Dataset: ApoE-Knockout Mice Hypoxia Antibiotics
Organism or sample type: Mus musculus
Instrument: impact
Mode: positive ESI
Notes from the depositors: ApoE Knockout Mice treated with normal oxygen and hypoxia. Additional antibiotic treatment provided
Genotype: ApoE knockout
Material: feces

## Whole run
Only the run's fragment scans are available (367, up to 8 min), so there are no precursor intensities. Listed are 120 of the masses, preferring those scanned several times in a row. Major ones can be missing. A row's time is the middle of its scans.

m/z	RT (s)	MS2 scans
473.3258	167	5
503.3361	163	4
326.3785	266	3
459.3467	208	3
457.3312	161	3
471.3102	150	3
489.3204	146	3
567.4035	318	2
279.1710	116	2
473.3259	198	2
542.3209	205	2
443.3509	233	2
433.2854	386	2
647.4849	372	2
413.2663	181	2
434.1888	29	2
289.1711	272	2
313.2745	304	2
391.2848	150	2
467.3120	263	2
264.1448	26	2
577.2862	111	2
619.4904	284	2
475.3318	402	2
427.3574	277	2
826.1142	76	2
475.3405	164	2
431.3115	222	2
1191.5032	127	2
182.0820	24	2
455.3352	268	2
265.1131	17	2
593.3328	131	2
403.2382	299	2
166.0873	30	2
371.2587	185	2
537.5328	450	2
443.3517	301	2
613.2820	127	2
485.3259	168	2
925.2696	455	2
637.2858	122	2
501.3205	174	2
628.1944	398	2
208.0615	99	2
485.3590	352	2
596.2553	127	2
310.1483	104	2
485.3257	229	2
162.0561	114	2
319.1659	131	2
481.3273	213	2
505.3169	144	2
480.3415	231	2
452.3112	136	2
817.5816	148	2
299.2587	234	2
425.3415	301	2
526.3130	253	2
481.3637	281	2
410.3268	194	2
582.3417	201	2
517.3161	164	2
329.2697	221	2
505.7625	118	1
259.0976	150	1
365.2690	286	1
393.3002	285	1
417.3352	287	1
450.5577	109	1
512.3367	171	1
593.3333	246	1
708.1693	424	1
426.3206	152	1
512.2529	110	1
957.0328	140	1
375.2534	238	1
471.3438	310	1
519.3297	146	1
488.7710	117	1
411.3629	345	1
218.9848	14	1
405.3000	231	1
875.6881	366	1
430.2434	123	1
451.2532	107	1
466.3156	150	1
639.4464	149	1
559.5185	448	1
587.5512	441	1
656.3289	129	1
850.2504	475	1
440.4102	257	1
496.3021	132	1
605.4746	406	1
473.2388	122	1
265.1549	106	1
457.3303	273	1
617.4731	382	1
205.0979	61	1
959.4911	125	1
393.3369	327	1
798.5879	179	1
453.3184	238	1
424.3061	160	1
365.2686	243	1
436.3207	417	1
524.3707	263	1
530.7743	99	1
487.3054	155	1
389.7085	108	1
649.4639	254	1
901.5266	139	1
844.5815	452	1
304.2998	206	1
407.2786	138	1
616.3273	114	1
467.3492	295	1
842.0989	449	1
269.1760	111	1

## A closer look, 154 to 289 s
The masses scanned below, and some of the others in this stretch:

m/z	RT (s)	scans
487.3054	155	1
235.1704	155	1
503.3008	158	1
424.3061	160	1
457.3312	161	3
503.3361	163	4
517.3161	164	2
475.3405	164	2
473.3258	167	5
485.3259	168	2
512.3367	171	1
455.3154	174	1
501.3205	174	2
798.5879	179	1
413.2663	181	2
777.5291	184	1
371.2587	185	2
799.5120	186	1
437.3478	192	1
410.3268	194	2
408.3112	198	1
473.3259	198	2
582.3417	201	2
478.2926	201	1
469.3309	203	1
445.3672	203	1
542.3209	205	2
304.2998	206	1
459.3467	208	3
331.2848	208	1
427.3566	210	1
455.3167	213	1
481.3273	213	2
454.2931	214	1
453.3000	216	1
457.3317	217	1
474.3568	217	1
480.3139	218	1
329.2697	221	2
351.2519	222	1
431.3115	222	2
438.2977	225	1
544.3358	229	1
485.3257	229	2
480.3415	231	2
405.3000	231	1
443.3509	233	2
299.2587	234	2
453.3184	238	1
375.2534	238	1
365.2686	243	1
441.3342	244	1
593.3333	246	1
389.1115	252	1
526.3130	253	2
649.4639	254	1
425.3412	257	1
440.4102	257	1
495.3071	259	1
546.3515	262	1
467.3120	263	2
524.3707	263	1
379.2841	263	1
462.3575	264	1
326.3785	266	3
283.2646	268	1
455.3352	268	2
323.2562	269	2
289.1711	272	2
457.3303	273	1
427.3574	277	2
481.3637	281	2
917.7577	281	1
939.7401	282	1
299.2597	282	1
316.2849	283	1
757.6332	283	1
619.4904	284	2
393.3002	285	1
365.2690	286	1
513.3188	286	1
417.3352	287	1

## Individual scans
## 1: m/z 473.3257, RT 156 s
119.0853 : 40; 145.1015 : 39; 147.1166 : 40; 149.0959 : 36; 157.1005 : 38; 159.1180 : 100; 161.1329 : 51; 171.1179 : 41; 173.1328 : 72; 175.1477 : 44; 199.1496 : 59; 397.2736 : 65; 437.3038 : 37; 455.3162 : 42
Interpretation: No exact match. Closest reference: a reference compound, C=C(C)C1CCC2(C(=O)O)CCC3(C)C(CCC4C5(C)CCC(=O)C(C)(C)C5C(O)CC43C)C12 ([M+H]+ 471.3469), shifted by +1.9793 (+O -CH2). That gives C29H44O5 ([M+H]+). Treat the relationship as a lead only.
Annotated peaks:
119.0853 C9H11+
145.1015 C11H13+
147.1166 C11H15+
149.0959 C10H13O+
157.1005 C12H13+
159.1180 C12H15+
161.1329 C12H17+
171.1179 C13H15+
173.1328 C13H17+
175.1477 C13H19+
199.1496 C15H19+
437.3038 C29H41O3+ (loss of 2 H2O)
455.3162 C29H43O4+ (loss of H2O)

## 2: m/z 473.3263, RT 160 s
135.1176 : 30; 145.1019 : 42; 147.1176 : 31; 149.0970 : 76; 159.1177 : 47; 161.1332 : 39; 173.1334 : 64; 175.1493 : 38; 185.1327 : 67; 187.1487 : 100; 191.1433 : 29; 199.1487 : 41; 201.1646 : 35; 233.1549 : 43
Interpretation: Likely formula C29H44O5 ([M+H]+, ion C29H45O5+).
Annotated peaks:
135.1176 C10H15+
145.1019 C11H13+
147.1176 C11H15+
149.0970 C10H13O+
159.1177 C12H15+
161.1332 C12H17+
173.1334 C13H17+
175.1493 C13H19+
185.1327 C14H17+
187.1487 C14H19+
191.1433 C13H19O+
199.1487 C15H19+
201.1646 C15H21+
233.1549 C15H21O2+

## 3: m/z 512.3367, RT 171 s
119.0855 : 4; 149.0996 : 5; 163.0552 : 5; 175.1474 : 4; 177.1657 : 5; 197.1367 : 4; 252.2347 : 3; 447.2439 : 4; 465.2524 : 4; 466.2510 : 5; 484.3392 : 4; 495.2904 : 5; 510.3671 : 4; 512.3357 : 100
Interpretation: Ion formula probably C31H46NO5+. This scan alone may not settle the call.

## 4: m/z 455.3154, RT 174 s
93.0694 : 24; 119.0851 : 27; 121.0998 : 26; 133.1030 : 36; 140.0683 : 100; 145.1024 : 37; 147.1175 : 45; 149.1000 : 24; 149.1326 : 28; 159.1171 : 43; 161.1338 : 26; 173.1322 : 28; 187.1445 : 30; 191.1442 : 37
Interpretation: Ion formula probably C29H43O4+.
Annotated peaks:
93.0694 C7H9+
119.0851 C9H11+
145.1024 C11H13+
147.1175 C11H15+
149.1326 C11H17+
159.1171 C12H15+
161.1338 C12H17+
173.1322 C13H17+
191.1442 C13H19O+

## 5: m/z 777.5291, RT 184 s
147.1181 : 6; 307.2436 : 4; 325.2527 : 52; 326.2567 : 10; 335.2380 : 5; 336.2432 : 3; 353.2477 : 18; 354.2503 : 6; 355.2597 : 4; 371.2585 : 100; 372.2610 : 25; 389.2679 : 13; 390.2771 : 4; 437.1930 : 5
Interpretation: Ion formula C48H73O8+; adduct and structure open.
Annotated peaks:
147.1181 C11H15+
325.2527 C23H33O+
335.2380 C24H31O+
353.2477 C24H33O2+
371.2585 C24H35O3+
389.2679 C24H37O4+

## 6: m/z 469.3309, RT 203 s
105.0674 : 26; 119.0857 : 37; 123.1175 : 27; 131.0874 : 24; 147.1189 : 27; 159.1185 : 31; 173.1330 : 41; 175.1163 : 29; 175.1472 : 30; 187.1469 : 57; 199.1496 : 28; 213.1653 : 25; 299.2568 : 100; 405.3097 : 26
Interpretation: Ion formula probably C30H45O4+. This ion alone may not settle the call.

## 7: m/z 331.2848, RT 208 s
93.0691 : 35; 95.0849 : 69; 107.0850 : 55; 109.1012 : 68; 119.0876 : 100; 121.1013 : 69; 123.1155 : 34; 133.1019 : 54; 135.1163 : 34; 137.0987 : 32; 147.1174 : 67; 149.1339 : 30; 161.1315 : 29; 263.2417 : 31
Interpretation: Ion formula probably C19H39O4+.
Annotated peaks:
93.0691 C7H9+
95.0849 C7H11+
107.0850 C8H11+
109.1012 C8H13+
121.1013 C9H13+
135.1163 C10H15+
147.1174 C11H15+
149.1339 C11H17+

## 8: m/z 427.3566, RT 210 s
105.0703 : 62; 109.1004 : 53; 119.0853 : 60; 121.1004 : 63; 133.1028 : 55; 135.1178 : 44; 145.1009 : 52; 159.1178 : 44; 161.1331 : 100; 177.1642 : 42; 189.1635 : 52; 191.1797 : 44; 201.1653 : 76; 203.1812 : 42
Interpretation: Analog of 3-Hydroxy-11-ursen-28,13-olide (CC1CCC23CCC4(C)C5(C)CCC6C(C)(C)C(O)CCC6(C)C5C=CC4(OC2=O)C3C1C); mass difference -27.9949, -CO. Likely C29H46O2, observed as [M+H]+. The scaffold is a hypothesis.
Annotated peaks:
105.0703 C8H9+
109.1004 C8H13+
119.0853 C9H11+
121.1004 C9H13+
135.1178 C10H15+
145.1009 C11H13+
159.1178 C12H15+
161.1331 C12H17+
177.1642 C13H21+
189.1635 C14H21+
191.1797 C14H23+
201.1653 C15H21+
203.1812 C15H23+

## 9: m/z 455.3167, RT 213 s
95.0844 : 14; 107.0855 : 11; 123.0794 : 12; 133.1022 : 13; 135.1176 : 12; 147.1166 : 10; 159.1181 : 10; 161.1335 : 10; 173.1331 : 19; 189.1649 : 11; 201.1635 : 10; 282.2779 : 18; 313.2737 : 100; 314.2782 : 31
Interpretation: Ion formula probably C29H43O4+. This ion alone may not settle the call.
Annotated peaks:
107.0855 C8H11+
135.1176 C10H15+
147.1166 C11H15+
159.1181 C12H15+
161.1335 C12H17+
173.1331 C13H17+
189.1649 C14H21+
201.1635 C15H21+
313.2737 C19H37O3+

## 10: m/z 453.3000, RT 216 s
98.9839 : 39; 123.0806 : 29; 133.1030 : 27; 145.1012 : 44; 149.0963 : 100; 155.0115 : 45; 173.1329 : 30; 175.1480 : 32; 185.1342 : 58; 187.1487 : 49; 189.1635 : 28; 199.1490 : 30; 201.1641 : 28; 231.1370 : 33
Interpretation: Ion formula probably C22H46O7P+. May be an in-source fragment.
Annotated peaks:
98.9839 H4O4P+
123.0806 C8H11O+
145.1012 C11H13+
149.0963 C10H13O+
155.0115 C3H8O5P+
173.1329 C13H17+
175.1480 C13H19+
185.1342 C14H17+
187.1487 C14H19+
189.1635 C14H21+
199.1490 C15H19+
201.1641 C15H21+
231.1370 C15H19O2+

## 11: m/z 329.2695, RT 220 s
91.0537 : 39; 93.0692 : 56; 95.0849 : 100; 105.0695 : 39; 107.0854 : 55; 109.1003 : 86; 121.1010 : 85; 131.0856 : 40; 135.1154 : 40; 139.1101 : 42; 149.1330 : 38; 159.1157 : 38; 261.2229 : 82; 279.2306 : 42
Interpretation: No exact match. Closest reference: 8-hydroxy-8-(3-octyloxiran-2-yl)octanoic acid, CCCCCCCCC1OC1C(O)CCCCCCC(=O)O ([M+H]+ 315.2530), shifted by +14.0157 (+CH2). Likely C19H36O4, observed as [M+H]+. The formula is firmer than the structure.
Annotated peaks:
91.0537 C7H7+
93.0692 C7H9+
95.0849 C7H11+
105.0695 C8H9+
107.0854 C8H11+
109.1003 C8H13+
121.1010 C9H13+
131.0856 C10H11+
149.1330 C11H17+
261.2229 C18H29O+
279.2306 C18H31O2+

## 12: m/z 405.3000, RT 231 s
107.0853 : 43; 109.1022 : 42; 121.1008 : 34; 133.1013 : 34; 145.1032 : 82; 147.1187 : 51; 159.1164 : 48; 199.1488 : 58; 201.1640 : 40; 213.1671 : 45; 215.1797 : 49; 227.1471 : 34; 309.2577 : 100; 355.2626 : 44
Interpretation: Tentatively methyl (3alpha)-3-hydroxy-12-oxocholan-24-oate, COC(=O)CCC(C)C1CCC2C3CCC4CC(O)CCC4(C)C3CC(=O)C12C (C25H40O4, [M+H]+).
Possible structures for C25H40O4 [M+H]+ (probability):
methyl (3alpha)-3-hydroxy-12-oxocholan-24-oate, COC(=O)CCC(C)C1CCC2C3CCC4CC(O)CCC4(C)C3CC(=O)C12C 0.57
7b-Hydroxy-3-oxo-5b-cholan-24-oate, COC(=O)CCC(C)C1CCC2C3C(O)CC4CC(=O)CCC4(C)C3CCC12C 0.07
COC(=O)CCC(C)C1CCC2C3CCC4CCCCC4(C)C3C(O)C(=O)C12C 0.07
COC1CCC2(C)C(CCC3C2CC(=O)C2(C)C(C(C)CCC(=O)O)CCC32)C1 0.03
other 0.26
Annotated peaks:
107.0853 C8H11+
109.1022 C8H13+
121.1008 C9H13+
159.1164 C12H15+
199.1488 C15H19+
201.1640 C15H21+
215.1797 C16H23+
309.2577 C23H33+
355.2626 C24H35O2+

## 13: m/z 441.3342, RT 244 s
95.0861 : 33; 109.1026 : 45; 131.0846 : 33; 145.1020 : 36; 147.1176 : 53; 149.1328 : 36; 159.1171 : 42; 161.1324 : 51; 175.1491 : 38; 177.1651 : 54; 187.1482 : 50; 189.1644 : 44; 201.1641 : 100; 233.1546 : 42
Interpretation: Level 3: related to the [M+H-H2O]+ ion of arjunic acid, CC1(C)CCC2(C(=O)O)CCC3(C)C(=CCC4C5(C)CC(O)C(O)C(C)(C)C5CCC43C)C2C1O, with -CH2O (-30.0106 Da). Ion formula C29H45O3+. The scaffold is a hypothesis.
Annotated peaks:
95.0861 C7H11+
109.1026 C8H13+
145.1020 C11H13+
147.1176 C11H15+
149.1328 C11H17+
159.1171 C12H15+
161.1324 C12H17+
175.1491 C13H19+
177.1651 C13H21+
187.1482 C14H19+
189.1644 C14H21+
201.1641 C15H21+

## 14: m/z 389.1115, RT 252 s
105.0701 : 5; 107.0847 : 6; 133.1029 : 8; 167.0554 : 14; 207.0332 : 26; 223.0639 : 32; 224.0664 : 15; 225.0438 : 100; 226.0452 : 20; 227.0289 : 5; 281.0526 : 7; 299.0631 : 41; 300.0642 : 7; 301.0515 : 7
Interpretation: Reads as siloxane background ion.

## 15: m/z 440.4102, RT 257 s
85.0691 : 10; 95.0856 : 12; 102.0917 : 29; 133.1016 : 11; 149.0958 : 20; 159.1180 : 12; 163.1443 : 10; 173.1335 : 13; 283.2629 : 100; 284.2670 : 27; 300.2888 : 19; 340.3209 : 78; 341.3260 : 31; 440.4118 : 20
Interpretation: Ion formula probably C27H54NO3+.
Annotated peaks:
95.0856 C7H11+
102.0917 C5H12NO+
149.0958 C10H13O+
159.1180 C12H15+
173.1335 C13H17+
283.2629 C18H35O2+
300.2888 C18H38NO2+
340.3209 C21H42NO2+
440.4118 C27H54NO3+ precursor

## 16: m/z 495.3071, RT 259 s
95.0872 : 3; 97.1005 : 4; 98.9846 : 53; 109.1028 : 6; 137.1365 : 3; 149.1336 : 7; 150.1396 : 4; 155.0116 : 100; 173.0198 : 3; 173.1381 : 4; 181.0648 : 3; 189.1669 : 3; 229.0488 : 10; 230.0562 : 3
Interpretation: Ion formula probably C24H48O8P+. This scan alone may not settle the call.
Annotated peaks:
97.1005 C7H13+
98.9846 H4O4P+
149.1336 C11H17+
155.0116 C3H8O5P+

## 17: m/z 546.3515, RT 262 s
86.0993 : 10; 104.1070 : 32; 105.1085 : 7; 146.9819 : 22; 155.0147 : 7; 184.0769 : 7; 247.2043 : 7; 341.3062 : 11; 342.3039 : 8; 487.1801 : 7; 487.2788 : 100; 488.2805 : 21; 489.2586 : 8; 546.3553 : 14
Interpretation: A weak lead: LPC 18:0, C26H54NO7P, [M+Na]+.
Annotated peaks:
104.1070 C5H14NO+
146.9819 C2H5NaO4P+
184.0769 C12H10NO+
247.2043 C15H28NaO+
341.3062 C21H41O3+
487.2788 C23H45NaO7P+ (loss of C3H9N)
546.3553 C26H54NNaO7P+ precursor

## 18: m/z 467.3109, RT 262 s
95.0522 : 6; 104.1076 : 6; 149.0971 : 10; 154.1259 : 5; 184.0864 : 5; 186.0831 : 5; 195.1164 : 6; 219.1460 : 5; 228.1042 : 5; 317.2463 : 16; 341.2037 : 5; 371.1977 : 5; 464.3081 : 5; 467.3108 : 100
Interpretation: By mass alone: 149.0971 C10H13O+, 104.1076 C5H14NO+. Possible markers: 104.1076 (choline).

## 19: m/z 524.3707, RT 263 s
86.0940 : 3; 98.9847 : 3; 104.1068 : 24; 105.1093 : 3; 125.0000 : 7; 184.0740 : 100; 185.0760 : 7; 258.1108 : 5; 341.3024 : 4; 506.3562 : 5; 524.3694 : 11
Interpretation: Comes out with scan 17, and the two masses fit one molecule, C26H54NO7P, as [M+Na]+ there and [M+H]+ here. LPC 18:0, C26H54NO7P, [M+H]+; lysophosphatidylcholine by its class-specific fragments.
Annotated peaks:
104.1068 C5H14NO+
125.0000 C2H6O4P+
184.0740 C5H15NO4P+
258.1108 C8H21NO6P+
524.3694 C26H55NO7P+ precursor

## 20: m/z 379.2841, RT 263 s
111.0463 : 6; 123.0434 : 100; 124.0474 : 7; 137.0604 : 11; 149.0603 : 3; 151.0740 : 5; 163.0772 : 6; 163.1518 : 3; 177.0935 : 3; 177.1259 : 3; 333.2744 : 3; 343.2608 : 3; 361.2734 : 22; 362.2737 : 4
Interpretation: Ion formula C23H39O4+; adduct and structure open. This scan alone may not settle the call.
Annotated peaks:
123.0434 C7H7O2+
137.0604 C8H9O2+
361.2734 C23H37O3+ (loss of H2O)

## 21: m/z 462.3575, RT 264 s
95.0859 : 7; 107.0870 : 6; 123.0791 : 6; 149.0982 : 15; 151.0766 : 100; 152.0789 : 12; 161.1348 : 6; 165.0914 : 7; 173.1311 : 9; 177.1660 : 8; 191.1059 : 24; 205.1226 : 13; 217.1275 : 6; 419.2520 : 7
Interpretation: Ion formula probably C28H48NO4+.
Annotated peaks:
95.0859 C7H11+
107.0870 C8H11+
151.0766 C9H11O2+
165.0914 C10H13O2+
191.1059 C12H15O2+
205.1226 C13H17O2+

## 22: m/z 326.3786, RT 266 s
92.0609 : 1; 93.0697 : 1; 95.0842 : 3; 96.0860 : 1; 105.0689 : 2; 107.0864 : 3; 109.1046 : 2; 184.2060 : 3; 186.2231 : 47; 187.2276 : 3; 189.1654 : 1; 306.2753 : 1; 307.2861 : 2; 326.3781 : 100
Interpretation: Tentatively Didecyl-dimethylammonium, CCCCCCCCCC[N+](C)(C)CCCCCCCCCC or a related isomer (C22H48N, [M]+).
Annotated peaks:
184.2060 C12H26N+
186.2231 C12H28N+
326.3781 C22H48N+ precursor

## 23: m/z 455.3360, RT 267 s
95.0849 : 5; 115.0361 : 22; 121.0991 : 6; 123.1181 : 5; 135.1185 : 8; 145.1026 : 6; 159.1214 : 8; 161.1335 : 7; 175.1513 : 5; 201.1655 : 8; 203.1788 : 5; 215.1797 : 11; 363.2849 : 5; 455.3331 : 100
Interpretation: Likely formula C24H48O6 ([M+Na]+, ion C24H48NaO6+). This scan alone may not settle the call.
Annotated peaks:
95.0849 C7H11+
115.0361 C3H8NaO3+
123.1181 C9H15+
145.1026 C11H13+
161.1335 C12H17+
201.1655 C15H21+
215.1797 C16H23+
455.3331 C24H48NaO6+ precursor

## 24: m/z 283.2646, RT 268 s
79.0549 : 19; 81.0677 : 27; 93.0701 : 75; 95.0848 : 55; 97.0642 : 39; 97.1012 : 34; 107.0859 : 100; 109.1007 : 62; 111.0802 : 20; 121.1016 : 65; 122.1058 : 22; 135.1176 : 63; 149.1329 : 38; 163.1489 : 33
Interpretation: Likely formula C18H34O2 ([M+H]+, ion C18H35O2+).
Annotated peaks:
79.0549 C6H7+
93.0701 C7H9+
95.0848 C7H11+
97.0642 C6H9O+
97.1012 C7H13+
107.0859 C8H11+
109.1007 C8H13+
111.0802 C7H11O+
121.1016 C9H13+
135.1176 C10H15+
149.1329 C11H17+

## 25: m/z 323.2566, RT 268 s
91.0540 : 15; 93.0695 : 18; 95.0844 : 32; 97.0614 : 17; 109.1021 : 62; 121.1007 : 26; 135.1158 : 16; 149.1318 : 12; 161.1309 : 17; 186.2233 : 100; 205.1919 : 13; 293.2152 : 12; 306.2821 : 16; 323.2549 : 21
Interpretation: Ion formula probably C18H36NaO3+. This ion alone may not settle the call.
Annotated peaks:
91.0540 C7H7+
93.0695 C7H9+
97.0614 C4H10NaO+
109.1021 C8H13+
121.1007 C9H13+
149.1318 C11H17+
323.2549 C18H36NaO3+ precursor

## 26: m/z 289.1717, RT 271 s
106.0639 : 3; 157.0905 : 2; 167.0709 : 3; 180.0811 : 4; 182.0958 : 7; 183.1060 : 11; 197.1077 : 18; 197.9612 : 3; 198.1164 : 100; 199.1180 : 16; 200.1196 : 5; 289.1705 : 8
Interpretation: Tentatively DTPD, Cc1ccccc1Nc1ccc(Nc2ccccc2C)cc1 (C20H20N2, [M+H]+). Likely class: Benzene and substituted derivatives.
Possible structures for C20H20N2 [M+H]+ (probability):
DTPD, Cc1ccccc1Nc1ccc(Nc2ccccc2C)cc1 0.66
1-N,4-N-bis(4-methylphenyl)benzene-1,4-diamine, Cc1ccc(Nc2ccc(Nc3ccc(C)cc3)cc2)cc1 0.08
1-N,4-N-bis(3-methylphenyl)benzene-1,4-diamine, Cc1cccc(Nc2ccc(Nc3cccc(C)c3)cc2)c1 0.03
other 0.23
Annotated peaks:
180.0811 C13H10N+
182.0958 C13H12N+
183.1060 C13H13N+•
197.1077 C13H13N2+ (loss of C7H8)
198.1164 C13H14N2+•
289.1705 C20H21N2+ precursor

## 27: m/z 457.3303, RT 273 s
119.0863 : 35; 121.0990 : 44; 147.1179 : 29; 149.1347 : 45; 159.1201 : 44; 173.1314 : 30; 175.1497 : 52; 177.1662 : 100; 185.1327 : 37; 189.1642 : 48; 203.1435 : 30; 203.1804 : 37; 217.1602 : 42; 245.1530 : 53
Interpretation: Likely formula C29H44O4 ([M+H]+, ion C29H45O4+).
Annotated peaks:
119.0863 C9H11+
147.1179 C11H15+
175.1497 C13H19+
185.1327 C14H17+
189.1642 C14H21+
203.1435 C14H19O+
203.1804 C15H23+
217.1602 C15H21O+
245.1530 C16H21O2+

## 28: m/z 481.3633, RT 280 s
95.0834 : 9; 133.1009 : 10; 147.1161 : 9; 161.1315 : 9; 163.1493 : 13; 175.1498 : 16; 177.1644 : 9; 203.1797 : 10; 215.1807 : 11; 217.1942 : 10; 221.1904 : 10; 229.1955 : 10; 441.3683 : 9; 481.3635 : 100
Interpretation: Likely formula C30H50O3 ([M+Na]+, ion C30H50NaO3+). This scan alone may not settle the call.
Annotated peaks:
147.1161 C11H15+
163.1493 C12H19+
175.1498 C13H19+
177.1644 C13H21+
203.1797 C15H23+
215.1807 C16H23+
221.1904 C15H25O+
229.1955 C17H25+
481.3635 C30H50NaO3+ precursor

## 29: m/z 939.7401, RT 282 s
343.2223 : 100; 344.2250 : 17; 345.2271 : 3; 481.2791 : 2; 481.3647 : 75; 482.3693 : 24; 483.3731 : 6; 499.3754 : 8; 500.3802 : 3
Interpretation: Appears at about the same time as scan 28, and the two masses fit one molecule, C30H50O3, as [M+Na]+ there and [2M+Na]+ here. The ion is then C60H100NaO6+.

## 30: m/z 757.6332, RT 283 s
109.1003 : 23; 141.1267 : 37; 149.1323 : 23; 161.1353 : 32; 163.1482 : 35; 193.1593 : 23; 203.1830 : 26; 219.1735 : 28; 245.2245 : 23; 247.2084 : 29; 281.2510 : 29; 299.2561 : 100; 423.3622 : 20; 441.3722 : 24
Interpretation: Ion formula probably C48H85O6+.

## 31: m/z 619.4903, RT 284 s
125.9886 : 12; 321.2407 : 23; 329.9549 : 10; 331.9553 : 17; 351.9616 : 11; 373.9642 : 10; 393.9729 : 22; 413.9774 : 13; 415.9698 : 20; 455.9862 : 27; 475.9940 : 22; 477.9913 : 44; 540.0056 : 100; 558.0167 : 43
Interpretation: Ion formula probably C36H68NaO6+. This scan alone may not settle the call. Some main peaks are unassigned, so the spectrum may be mixed.

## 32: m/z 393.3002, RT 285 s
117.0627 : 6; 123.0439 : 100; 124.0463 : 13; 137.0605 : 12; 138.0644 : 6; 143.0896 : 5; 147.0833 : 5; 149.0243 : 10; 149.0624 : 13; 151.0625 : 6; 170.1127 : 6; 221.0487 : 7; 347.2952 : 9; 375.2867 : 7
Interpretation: Likely formula C24H40O4 ([M+H]+, ion C24H41O4+).
Annotated peaks:
123.0439 C7H7O2+
137.0605 C8H9O2+
149.0243 C8H5O3+
347.2952 C23H39O2+ (loss of CH2O2)

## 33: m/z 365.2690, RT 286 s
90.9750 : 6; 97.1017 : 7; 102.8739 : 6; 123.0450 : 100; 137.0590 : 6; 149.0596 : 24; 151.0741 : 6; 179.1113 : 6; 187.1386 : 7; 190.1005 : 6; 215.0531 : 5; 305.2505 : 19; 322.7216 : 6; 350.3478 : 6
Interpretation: Ion formula C22H37O4+; adduct and structure open.
Annotated peaks:
97.1017 C7H13+
123.0450 C7H7O2+
137.0590 C8H9O2+
149.0596 C9H9O2+
305.2505 C20H33O2+ (loss of C2H4O2)

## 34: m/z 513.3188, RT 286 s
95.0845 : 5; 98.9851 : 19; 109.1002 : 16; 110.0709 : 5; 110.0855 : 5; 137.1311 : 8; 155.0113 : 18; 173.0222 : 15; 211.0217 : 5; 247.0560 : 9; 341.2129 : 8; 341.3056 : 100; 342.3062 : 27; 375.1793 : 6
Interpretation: Likely the lipid LPG 18:0 (C24H49O9P, [M+H]+).
Annotated peaks:
98.9851 H4O4P+
155.0113 C3H8O5P+
173.0222 C3H10O6P+
341.3056 C21H41O3+
375.1793 C14H32O9P+

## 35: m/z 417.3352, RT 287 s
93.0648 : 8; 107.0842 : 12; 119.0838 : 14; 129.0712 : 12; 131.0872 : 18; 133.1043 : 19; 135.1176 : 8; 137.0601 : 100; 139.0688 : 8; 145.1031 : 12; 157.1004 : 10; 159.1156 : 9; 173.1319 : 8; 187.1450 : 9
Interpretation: Ion formula probably C27H45O3+.
Possible structures for C27H44O3 [M+H]+ (probability):
Tacalcitol, C=C1C(=CC=C2CCCC3(C)C2CCC3C(C)CCC(O)C(C)C)CC(O)CC1O 0.35
other 0.65
Annotated peaks:
129.0712 C10H9+
135.1176 C10H15+
137.0601 C8H9O2+
173.1319 C13H17+

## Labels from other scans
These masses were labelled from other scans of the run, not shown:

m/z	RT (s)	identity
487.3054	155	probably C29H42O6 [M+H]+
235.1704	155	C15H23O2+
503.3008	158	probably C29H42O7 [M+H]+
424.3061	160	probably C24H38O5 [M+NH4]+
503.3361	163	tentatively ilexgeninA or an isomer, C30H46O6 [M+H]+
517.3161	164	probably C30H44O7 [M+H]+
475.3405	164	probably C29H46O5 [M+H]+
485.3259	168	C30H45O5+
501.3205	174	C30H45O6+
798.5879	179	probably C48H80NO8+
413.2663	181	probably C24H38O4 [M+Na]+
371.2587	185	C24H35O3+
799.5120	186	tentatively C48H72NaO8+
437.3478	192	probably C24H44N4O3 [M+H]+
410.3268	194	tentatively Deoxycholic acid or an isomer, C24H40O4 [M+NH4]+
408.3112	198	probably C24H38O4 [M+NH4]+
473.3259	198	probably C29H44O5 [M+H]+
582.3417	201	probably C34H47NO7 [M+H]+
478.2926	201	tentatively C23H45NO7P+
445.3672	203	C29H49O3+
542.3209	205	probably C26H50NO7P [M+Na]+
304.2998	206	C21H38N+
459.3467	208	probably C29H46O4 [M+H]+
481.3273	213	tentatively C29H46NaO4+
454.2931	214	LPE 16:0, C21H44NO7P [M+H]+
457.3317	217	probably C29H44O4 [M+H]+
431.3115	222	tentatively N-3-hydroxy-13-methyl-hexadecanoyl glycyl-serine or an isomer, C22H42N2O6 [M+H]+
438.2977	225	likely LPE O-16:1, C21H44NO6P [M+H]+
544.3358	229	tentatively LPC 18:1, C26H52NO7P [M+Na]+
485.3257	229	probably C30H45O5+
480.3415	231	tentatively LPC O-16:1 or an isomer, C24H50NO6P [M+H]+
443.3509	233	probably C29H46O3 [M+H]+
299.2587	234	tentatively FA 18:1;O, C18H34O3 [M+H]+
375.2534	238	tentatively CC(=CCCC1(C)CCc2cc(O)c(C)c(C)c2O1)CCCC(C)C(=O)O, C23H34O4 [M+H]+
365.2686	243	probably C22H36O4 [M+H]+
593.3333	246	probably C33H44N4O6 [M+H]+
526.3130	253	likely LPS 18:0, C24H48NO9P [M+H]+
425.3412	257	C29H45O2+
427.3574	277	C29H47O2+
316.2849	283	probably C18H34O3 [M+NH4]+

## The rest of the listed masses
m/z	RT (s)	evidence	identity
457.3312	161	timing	probably [M+H-H2O]+ of the molecule that gives 475.3405 (C29H46O5)
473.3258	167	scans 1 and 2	probably C29H44O5 [M+H]+
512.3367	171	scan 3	tentatively C31H46NO5+
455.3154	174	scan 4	tentatively C29H43O4+
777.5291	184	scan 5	C48H73O8+
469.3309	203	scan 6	tentatively C30H45O4+
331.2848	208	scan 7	tentatively C19H39O4+
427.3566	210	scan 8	probably C29H46O2 [M+H]+
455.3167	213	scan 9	tentatively C29H43O4+
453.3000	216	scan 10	tentatively C22H46O7P+
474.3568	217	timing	probably [M+NH4]+ of the molecule that gives 457.3317 (C29H44O4)
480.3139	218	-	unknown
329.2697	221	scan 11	probably C19H36O4 [M+H]+
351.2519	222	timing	probably [M+Na]+ of the molecule that gives 329.2697 (C19H36O4)
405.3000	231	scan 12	tentatively methyl (3alpha)-3-hydroxy-12-oxocholan-24-oate, C25H40O4 [M+H]+
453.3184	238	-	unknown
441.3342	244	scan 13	C29H45O3+
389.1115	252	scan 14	probably a siloxane background ion
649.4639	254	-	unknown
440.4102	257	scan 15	tentatively C27H54NO3+
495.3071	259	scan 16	tentatively C24H48O8P+
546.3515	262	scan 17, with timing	probably [M+Na]+ of the molecule that gives 524.3707 (LPC 18:0)
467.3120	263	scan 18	unknown
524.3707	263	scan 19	LPC 18:0, C26H54NO7P [M+H]+
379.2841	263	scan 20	probably C23H39O4+
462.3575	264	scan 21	tentatively C28H48NO4+
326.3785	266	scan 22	tentatively Didecyl-dimethylammonium or an isomer, C22H48N [M]+, usually a lab contaminant
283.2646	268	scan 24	probably C18H34O2 [M+H]+
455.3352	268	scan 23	probably C24H48O6 [M+Na]+
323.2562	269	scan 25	tentatively C18H36NaO3+
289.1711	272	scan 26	tentatively DTPD, C20H20N2 [M+H]+, usually a lab contaminant
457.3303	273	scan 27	probably C29H44O4 [M+H]+
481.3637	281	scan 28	probably C30H50O3 [M+Na]+
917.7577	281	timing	probably [2M+H]+ of the molecule that gives 481.3637 (C30H50O3)
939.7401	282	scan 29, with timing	probably [2M+Na]+ of the molecule that gives 481.3637 (C30H50O3)
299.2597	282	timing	probably [M+H]+ of the molecule that gives 316.2849 (C18H34O3)
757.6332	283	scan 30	tentatively C48H85O6+
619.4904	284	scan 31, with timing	probably [2M+Na]+ of the molecule that gives 316.2849 (C18H34O3)
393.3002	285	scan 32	probably C24H40O4 [M+H]+
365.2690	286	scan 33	C22H37O4+
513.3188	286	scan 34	likely LPG 18:0, C24H49O9P [M+H]+
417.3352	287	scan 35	tentatively C27H45O3+

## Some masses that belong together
- At 164 s, 2 masses probably come from one molecule, C29H46O5: 475.3405 [M+H]+ and 457.3312 [M+H-H2O]+.
- At 217 s, 2 masses probably come from one molecule, C29H44O4: 457.3317 [M+H]+ and 474.3568 [M+NH4]+.
- At 221 s, 2 masses probably come from one molecule, C19H36O4: 329.2697 [M+H]+ and 351.2519 [M+Na]+.
- At 263 s, 2 masses probably come from one molecule, LPC 18:0 (C26H54NO7P): 524.3707 [M+H]+ and 546.3515 [M+Na]+.
- At 281 s, 3 masses probably come from one molecule, C30H50O3: 481.3637 [M+Na]+, 917.7577 [2M+H]+ and 939.7401 [2M+Na]+.
- At 283 s, 3 masses probably come from one molecule, C18H34O3: 316.2849 [M+NH4]+, 299.2597 [M+H]+ and 619.4904 [2M+Na]+.